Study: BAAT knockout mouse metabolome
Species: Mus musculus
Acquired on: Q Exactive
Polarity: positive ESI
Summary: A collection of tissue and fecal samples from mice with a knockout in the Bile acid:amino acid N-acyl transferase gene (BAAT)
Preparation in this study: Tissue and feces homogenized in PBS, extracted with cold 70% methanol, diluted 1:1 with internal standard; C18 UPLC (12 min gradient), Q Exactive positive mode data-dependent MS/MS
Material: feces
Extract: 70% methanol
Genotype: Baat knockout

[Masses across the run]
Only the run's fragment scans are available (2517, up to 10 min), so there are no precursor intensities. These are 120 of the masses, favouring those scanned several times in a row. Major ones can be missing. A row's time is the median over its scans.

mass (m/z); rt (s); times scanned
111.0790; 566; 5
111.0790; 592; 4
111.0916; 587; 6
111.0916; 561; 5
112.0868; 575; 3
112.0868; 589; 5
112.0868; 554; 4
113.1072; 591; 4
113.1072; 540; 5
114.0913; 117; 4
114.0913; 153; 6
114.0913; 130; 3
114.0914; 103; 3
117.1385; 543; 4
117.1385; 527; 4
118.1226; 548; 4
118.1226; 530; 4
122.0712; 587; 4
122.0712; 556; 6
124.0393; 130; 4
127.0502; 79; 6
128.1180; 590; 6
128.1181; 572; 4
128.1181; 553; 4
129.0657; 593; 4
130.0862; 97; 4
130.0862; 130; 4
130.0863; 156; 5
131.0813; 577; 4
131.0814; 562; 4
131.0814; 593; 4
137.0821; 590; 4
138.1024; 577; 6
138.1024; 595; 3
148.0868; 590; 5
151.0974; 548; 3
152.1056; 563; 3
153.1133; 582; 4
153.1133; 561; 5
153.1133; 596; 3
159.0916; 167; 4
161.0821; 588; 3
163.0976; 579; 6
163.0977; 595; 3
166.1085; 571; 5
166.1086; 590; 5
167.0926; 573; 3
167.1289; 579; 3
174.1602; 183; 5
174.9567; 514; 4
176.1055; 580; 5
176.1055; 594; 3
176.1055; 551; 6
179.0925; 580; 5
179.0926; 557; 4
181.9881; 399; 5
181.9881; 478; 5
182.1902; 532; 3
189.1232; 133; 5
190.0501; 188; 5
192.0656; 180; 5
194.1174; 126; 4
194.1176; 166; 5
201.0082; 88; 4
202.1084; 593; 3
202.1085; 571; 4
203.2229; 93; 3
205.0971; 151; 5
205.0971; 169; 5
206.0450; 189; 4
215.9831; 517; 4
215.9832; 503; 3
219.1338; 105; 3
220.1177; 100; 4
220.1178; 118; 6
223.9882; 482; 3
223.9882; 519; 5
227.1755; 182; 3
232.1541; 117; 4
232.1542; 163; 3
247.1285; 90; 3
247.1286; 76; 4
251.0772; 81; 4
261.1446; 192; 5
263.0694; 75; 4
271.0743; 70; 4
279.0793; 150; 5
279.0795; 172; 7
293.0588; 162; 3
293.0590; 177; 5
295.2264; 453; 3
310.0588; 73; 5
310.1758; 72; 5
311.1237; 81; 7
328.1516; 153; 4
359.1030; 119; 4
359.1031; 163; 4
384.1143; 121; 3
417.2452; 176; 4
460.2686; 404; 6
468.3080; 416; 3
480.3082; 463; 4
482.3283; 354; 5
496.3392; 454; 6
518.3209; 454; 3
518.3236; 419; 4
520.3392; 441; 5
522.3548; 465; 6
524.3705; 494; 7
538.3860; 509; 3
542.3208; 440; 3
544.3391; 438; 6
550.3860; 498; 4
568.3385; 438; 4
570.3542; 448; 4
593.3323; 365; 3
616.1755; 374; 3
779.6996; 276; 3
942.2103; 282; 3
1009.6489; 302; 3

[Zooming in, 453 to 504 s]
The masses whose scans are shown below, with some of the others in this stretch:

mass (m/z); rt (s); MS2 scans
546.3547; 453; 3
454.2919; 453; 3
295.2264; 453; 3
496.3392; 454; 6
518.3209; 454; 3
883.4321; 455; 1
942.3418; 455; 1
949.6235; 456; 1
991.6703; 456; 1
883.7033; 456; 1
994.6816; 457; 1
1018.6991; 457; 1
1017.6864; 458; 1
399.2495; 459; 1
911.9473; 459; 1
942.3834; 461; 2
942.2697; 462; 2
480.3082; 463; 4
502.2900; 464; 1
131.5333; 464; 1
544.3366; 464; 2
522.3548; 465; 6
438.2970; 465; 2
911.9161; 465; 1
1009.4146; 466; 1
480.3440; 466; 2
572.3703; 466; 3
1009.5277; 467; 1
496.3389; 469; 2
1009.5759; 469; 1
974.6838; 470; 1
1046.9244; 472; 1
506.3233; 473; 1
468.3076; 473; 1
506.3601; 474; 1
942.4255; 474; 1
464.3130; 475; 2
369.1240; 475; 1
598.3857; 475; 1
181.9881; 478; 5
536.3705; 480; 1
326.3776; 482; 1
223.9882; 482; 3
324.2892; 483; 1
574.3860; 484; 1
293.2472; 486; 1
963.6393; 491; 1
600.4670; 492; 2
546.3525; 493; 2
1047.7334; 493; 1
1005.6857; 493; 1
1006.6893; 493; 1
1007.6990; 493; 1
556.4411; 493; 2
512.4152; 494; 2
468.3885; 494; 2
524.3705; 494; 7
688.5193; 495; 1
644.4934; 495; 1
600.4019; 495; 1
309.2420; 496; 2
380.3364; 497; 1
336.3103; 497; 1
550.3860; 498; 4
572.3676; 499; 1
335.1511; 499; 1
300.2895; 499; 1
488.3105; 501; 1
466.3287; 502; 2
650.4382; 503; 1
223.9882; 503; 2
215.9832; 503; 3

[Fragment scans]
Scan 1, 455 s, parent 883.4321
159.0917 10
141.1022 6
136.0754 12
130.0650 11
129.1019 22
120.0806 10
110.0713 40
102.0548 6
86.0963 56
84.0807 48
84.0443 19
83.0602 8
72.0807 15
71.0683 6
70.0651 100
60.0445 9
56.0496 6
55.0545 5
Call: Fragments with one fitting formula: 110.0713 C5H8N3+, 86.0963 C5H12N+, 84.0807 C5H10N+, 84.0443 C4H6NO+, 70.0651 C4H8N+. No formula scored well. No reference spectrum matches.

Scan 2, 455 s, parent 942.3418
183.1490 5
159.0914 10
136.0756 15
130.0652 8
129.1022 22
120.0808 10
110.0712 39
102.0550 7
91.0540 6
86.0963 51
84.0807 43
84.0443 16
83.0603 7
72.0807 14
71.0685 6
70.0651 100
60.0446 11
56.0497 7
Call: Fragments with one fitting formula: 110.0712 C5H8N3+, 86.0963 C5H12N+, 84.0807 C5H10N+, 84.0443 C4H6NO+, 70.0651 C4H8N+. No formula scored well. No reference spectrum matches.

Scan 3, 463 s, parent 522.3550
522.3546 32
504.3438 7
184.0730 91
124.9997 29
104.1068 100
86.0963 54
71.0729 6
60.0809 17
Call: Level 3: LPC 18:1 | C26H52NO7P | [M+H]+.

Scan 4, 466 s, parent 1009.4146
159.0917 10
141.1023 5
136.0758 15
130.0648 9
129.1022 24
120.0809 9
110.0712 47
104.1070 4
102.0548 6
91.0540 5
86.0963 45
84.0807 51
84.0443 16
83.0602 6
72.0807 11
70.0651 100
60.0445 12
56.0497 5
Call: Fragments with one fitting formula: 110.0712 C5H8N3+, 86.0963 C5H12N+, 84.0807 C5H10N+, 84.0443 C4H6NO+, 70.0651 C4H8N+. No formula scored well. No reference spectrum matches.

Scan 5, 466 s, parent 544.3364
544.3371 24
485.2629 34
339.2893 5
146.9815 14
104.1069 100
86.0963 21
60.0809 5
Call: Appears at about the same time as scan 3, and together they fit one molecule, C26H52NO7P, as [M+H]+ there and [M+Na]+ here. Fragment formulas: 485.2629 C23H43NaO7P+, 339.2893 C21H39O3+, 146.9815 C2H5NaO4P+, 104.1069 C5H14NO+, 86.0963 C5H12N+. C26H52NO7P, seen as [M+Na]+: LPC 18:1. Belongs to lysophosphatidylcholine.

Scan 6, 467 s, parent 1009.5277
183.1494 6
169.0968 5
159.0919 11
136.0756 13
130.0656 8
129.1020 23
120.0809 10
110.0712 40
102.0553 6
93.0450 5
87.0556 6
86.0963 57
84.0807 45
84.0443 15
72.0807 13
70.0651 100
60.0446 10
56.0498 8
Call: Fragments with one fitting formula: 110.0712 C5H8N3+, 86.0963 C5H12N+, 84.0807 C5H10N+, 84.0443 C4H6NO+, 70.0651 C4H8N+. No formula scored well. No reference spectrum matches.

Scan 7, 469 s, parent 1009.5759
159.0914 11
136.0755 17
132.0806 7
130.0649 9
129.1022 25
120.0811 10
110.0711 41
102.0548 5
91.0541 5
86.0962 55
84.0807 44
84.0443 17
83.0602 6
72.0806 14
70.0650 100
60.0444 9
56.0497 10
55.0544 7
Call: Fragments with one fitting formula: 136.0755 C8H10NO+, 110.0711 C5H8N3+, 86.0962 C5H12N+, 84.0807 C5H10N+, 70.0650 C4H8N+. No formula scored well. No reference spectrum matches.

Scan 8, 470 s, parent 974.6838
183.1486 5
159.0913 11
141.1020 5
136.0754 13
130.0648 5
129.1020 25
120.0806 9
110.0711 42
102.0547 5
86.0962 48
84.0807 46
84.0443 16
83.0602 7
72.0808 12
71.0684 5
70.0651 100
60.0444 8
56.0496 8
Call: Fragments with one fitting formula: 110.0711 C5H8N3+, 86.0962 C5H12N+, 84.0807 C5H10N+, 84.0443 C4H6NO+, 70.0651 C4H8N+. No formula scored well. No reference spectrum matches.

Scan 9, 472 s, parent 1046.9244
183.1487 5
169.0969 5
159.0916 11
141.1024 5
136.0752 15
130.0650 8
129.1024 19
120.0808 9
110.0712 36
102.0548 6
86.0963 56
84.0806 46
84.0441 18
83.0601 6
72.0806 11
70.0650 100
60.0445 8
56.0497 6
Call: Fragments with one fitting formula: 110.0712 C5H8N3+, 86.0963 C5H12N+, 84.0806 C5H10N+, 84.0441 C4H6NO+, 70.0650 C4H8N+. No formula scored well. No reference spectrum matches.

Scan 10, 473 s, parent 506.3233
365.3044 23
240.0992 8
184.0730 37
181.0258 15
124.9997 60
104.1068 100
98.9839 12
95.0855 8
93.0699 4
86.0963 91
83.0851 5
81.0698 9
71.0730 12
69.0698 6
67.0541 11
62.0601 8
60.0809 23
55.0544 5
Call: Composition C25H49NO7P+; not identified further. Likely class: Glycerophospholipids.

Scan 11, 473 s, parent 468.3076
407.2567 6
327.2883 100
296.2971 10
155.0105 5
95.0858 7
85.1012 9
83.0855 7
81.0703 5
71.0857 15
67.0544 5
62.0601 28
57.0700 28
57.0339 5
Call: [M+H]+ of LPE 17:0, C22H46NO7P (rule-based lipid annotation).

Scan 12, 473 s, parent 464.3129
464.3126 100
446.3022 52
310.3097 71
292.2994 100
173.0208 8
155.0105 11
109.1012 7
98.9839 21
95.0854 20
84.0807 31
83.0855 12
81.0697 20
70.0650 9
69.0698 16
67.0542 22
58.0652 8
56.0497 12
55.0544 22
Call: Likely formula C23H46NO6P ([M+H]+, ion C23H47NO6P+). Likely class: Glycerophospholipids.
Possible structures for C23H46NO6P [M+H]+ (probability):
CCCCCC=CCC=CCCCCCCCCNCCOP(=O)(O)OCC(O)CO (in silico) (0.13)
something else (0.87)

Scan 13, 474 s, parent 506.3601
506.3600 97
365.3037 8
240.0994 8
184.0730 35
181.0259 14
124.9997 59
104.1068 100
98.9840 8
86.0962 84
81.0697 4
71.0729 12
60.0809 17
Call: Likely formula C26H52NO6P ([M+H]+, ion C26H53NO6P+). Likely class: Glycerophospholipids.

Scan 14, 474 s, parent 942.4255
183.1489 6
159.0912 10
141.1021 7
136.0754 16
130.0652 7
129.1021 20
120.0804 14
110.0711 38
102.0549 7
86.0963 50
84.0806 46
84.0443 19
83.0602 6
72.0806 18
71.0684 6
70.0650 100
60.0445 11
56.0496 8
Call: Fragments with one fitting formula: 110.0711 C5H8N3+, 86.0963 C5H12N+, 84.0806 C5H10N+, 84.0443 C4H6NO+, 70.0650 C4H8N+. No formula scored well. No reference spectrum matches.

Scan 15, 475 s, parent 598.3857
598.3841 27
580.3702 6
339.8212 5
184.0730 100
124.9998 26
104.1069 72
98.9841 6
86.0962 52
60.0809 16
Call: Lipid: LPC 24:5 (C32H56NO7P, [M+H]+).

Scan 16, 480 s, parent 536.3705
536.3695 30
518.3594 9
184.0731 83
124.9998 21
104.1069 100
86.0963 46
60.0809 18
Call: Fragment formulas: 518.3594 C27H53NO6P+, 184.0731 C5H15NO4P+, 124.9998 C2H6O4P+, 104.1069 C5H14NO+, 86.0963 C5H12N+, 60.0809 C3H10N+. Lipid: LPC 19:1 (C27H54NO7P, [M+H]+).

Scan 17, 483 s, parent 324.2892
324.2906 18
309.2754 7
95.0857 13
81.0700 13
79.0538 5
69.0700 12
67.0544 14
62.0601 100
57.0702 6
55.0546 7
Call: [M+H]+ of NAE 18:2, C20H37NO2.

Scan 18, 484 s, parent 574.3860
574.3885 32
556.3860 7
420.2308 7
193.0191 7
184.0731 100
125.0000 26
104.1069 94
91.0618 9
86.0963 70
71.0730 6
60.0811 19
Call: Lipid: LPC 22:3 (C30H56NO7P, [M+H]+).

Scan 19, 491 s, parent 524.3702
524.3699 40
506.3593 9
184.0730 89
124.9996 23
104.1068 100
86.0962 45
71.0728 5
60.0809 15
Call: LPC 18:0, C26H54NO7P, [M+H]+; lysophosphatidylcholine by its class-specific fragments.

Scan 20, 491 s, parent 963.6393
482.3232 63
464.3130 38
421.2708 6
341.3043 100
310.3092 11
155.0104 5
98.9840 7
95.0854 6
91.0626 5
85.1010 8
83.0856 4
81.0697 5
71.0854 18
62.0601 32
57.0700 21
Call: Fragment formulas: 482.3232 C23H49NO7P+, 464.3130 C23H47NO6P+, 341.3043 C21H41O3+, 62.0601 C2H8NO+. Composition C46H97N2O14P2+; not identified further. Likely class: Glycerophospholipids.

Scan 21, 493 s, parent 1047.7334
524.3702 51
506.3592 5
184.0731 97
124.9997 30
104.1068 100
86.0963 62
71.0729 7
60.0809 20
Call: Appears at about the same time as scan 19, and together they fit one molecule, C26H54NO7P, as [M+H]+ there and [2M+H]+ here. So this ion is probably C52H109N2O14P2+.

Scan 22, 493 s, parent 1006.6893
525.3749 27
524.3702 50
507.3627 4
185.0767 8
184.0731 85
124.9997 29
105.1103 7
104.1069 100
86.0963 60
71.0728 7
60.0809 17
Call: Fragments with one fitting formula: 104.1069 C5H14NO+, 86.0963 C5H12N+, 60.0809 C3H10N+. No formula scored well. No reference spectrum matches.

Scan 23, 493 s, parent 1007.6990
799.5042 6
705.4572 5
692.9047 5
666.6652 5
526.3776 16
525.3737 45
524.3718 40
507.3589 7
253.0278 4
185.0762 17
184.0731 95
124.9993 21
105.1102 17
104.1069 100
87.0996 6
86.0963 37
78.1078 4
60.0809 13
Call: Fragments with one fitting formula: 104.1069 C5H14NO+, 86.0963 C5H12N+, 60.0809 C3H10N+. No formula scored well. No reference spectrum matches.

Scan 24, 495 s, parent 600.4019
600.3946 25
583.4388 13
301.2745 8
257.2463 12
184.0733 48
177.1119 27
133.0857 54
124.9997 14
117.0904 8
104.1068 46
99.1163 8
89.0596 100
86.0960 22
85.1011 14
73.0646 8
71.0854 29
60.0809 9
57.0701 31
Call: Lipid: LPC 24:4 (C32H58NO7P, [M+H]+).

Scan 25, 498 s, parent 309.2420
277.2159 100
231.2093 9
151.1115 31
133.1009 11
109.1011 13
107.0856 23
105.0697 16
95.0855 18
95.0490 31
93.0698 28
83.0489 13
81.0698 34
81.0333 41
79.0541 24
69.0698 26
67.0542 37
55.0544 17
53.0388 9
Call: Composition C19H33O3+; not identified further. Likely class: Fatty Acyls.

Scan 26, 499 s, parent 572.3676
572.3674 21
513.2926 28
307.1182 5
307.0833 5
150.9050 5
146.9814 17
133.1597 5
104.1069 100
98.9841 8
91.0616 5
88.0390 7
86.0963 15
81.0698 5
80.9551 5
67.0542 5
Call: Likely formula C28H56NO7P ([M+Na]+, ion C28H56NNaO7P+). Likely class: Glycerophospholipids.

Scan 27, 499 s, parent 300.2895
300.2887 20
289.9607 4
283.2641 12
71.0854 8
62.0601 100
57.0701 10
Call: NAE 16:0, C18H37NO2, [M+H]+; N-acylethanolamine by its class-specific fragments.

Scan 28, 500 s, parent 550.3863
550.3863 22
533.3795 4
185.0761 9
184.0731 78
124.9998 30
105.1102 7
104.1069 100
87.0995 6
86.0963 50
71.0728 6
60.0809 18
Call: Appears at about the same time as scan 26, and the two masses fit one molecule, C28H56NO7P, as [M+Na]+ there and [M+H]+ here. Fragment formulas: 184.0731 C5H15NO4P+, 124.9998 C2H6O4P+, 104.1069 C5H14NO+, 86.0963 C5H12N+, 60.0809 C3H10N+. [M+H]+ of LPC 20:1, C28H56NO7P (rule-based lipid annotation).

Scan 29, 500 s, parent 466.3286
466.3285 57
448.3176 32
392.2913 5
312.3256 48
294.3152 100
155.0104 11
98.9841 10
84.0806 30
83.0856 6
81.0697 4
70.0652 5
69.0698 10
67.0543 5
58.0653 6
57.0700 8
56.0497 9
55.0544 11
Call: Assigned ions: 448.3176 C23H47NO5P+, 312.3256 C20H42NO+, 294.3152 C20H40N+, 155.0104 C3H8O5P+, 84.0806 C5H10N+, 55.0544 C4H7+. Likely formula C23H48NO6P ([M+H]+, ion C23H49NO6P+). Likely class: Glycerophospholipids.

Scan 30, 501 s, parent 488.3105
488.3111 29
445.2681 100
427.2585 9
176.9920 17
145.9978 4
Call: Appears at about the same time as scan 29, and together they fit one molecule, C23H48NO6P, as [M+H]+ there and [M+Na]+ here. Likely the lipid LPE O-18:1 (C23H48NO6P, [M+Na]+).

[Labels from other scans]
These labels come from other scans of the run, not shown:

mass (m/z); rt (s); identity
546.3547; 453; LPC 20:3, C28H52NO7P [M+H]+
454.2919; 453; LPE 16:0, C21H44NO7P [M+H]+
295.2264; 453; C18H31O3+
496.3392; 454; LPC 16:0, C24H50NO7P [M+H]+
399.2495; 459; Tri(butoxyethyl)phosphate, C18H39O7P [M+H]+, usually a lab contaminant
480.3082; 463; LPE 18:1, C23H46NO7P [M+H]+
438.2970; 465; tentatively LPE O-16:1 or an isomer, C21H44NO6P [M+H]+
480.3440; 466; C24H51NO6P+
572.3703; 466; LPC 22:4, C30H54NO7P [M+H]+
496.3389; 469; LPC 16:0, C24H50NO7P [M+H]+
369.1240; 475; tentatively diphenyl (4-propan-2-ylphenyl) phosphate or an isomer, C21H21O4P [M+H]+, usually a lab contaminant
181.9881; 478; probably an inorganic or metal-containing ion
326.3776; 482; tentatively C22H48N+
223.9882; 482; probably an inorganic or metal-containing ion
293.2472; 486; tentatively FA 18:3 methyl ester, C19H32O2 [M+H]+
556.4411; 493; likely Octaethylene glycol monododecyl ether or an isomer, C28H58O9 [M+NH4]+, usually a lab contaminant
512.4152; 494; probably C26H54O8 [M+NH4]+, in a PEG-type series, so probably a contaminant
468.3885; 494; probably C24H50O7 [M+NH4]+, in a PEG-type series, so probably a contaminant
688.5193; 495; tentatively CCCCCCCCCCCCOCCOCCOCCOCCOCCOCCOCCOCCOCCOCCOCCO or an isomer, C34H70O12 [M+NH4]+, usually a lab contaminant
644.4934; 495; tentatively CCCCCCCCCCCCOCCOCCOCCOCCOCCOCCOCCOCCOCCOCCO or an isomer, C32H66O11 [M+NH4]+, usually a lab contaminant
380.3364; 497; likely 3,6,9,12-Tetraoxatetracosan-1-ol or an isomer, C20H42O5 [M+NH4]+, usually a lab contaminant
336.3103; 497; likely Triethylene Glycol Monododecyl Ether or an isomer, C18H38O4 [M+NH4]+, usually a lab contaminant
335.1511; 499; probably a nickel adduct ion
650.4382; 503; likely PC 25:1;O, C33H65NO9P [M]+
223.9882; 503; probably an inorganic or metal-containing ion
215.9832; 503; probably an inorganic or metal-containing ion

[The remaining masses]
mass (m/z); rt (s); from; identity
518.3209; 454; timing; probably [M+Na]+ of the molecule that gives 496.3392 (LPC 16:0)
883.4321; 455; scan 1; unknown
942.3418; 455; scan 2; unknown
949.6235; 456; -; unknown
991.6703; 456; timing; probably [2M+H]+ of the molecule that gives 496.3392 (LPC 16:0)
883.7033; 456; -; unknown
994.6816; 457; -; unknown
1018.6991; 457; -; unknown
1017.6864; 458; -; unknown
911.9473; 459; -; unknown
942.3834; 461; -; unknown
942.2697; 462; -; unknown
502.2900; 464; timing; probably [M+Na]+ of the molecule that gives 480.3082 (LPE 18:1)
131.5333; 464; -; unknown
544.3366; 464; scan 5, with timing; probably [M+Na]+ of the molecule that gives 522.3548 (LPC 18:1)
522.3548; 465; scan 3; LPC 18:1, C26H52NO7P [M+H]+
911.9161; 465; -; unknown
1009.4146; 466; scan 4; unknown
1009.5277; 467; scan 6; unknown
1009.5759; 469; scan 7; unknown
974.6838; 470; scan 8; unknown
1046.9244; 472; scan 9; unknown
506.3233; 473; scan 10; C25H49NO7P+
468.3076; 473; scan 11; LPE 17:0, C22H46NO7P [M+H]+
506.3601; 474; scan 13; probably C26H52NO6P [M+H]+
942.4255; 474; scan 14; unknown
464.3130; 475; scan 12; probably C23H46NO6P [M+H]+
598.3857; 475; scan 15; LPC 24:5, C32H56NO7P [M+H]+
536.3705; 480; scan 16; LPC 19:1, C27H54NO7P [M+H]+
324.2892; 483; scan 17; NAE 18:2, C20H37NO2 [M+H]+
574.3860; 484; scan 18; LPC 22:3, C30H56NO7P [M+H]+
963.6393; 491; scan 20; C46H97N2O14P2+
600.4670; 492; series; probably an ethoxylated polymer, one of a series with steps of C2H4O
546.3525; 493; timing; probably [M+Na]+ of the molecule that gives 524.3705 (LPC 18:0)
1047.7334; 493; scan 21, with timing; probably [2M+H]+ of the molecule that gives 524.3705 (LPC 18:0)
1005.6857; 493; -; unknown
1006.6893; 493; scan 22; unknown
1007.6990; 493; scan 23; unknown
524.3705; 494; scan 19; LPC 18:0, C26H54NO7P [M+H]+
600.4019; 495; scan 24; LPC 24:4, C32H58NO7P [M+H]+
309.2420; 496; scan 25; C19H33O3+
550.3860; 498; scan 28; LPC 20:1, C28H56NO7P [M+H]+
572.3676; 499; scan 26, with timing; probably [M+Na]+ of the molecule that gives 550.3860 (LPC 20:1)
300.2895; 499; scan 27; NAE 16:0, C18H37NO2 [M+H]+
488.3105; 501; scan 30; likely LPE O-18:1, C23H48NO6P [M+Na]+
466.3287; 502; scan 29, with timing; probably [M+H]+ of the molecule that gives 488.3105 (likely LPE O-18:1)

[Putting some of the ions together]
- At 454 s, 3 masses probably come from one molecule, LPC 16:0 (C24H50NO7P): 496.3392 [M+H]+, 518.3209 [M+Na]+ and 991.6703 [2M+H]+.
- At 463 s, 2 masses probably come from one molecule, LPE 18:1 (C23H46NO7P): 480.3082 [M+H]+ and 502.2900 [M+Na]+.
- At 465 s, 2 masses probably come from one molecule, LPC 18:1 (C26H52NO7P): 522.3548 [M+H]+ and 544.3366 [M+Na]+.
- At 494 s, 3 masses probably come from one molecule, LPC 18:0 (C26H54NO7P): 524.3705 [M+H]+, 546.3525 [M+Na]+ and 1047.7334 [2M+H]+.
- At 498 s, 2 masses probably come from one molecule, LPC 20:1 (C28H56NO7P): 550.3860 [M+H]+ and 572.3676 [M+Na]+.
- At 501 s, 2 masses probably come from one molecule, likely LPE O-18:1 (C23H48NO6P): 488.3105 [M+Na]+ and 466.3287 [M+H]+.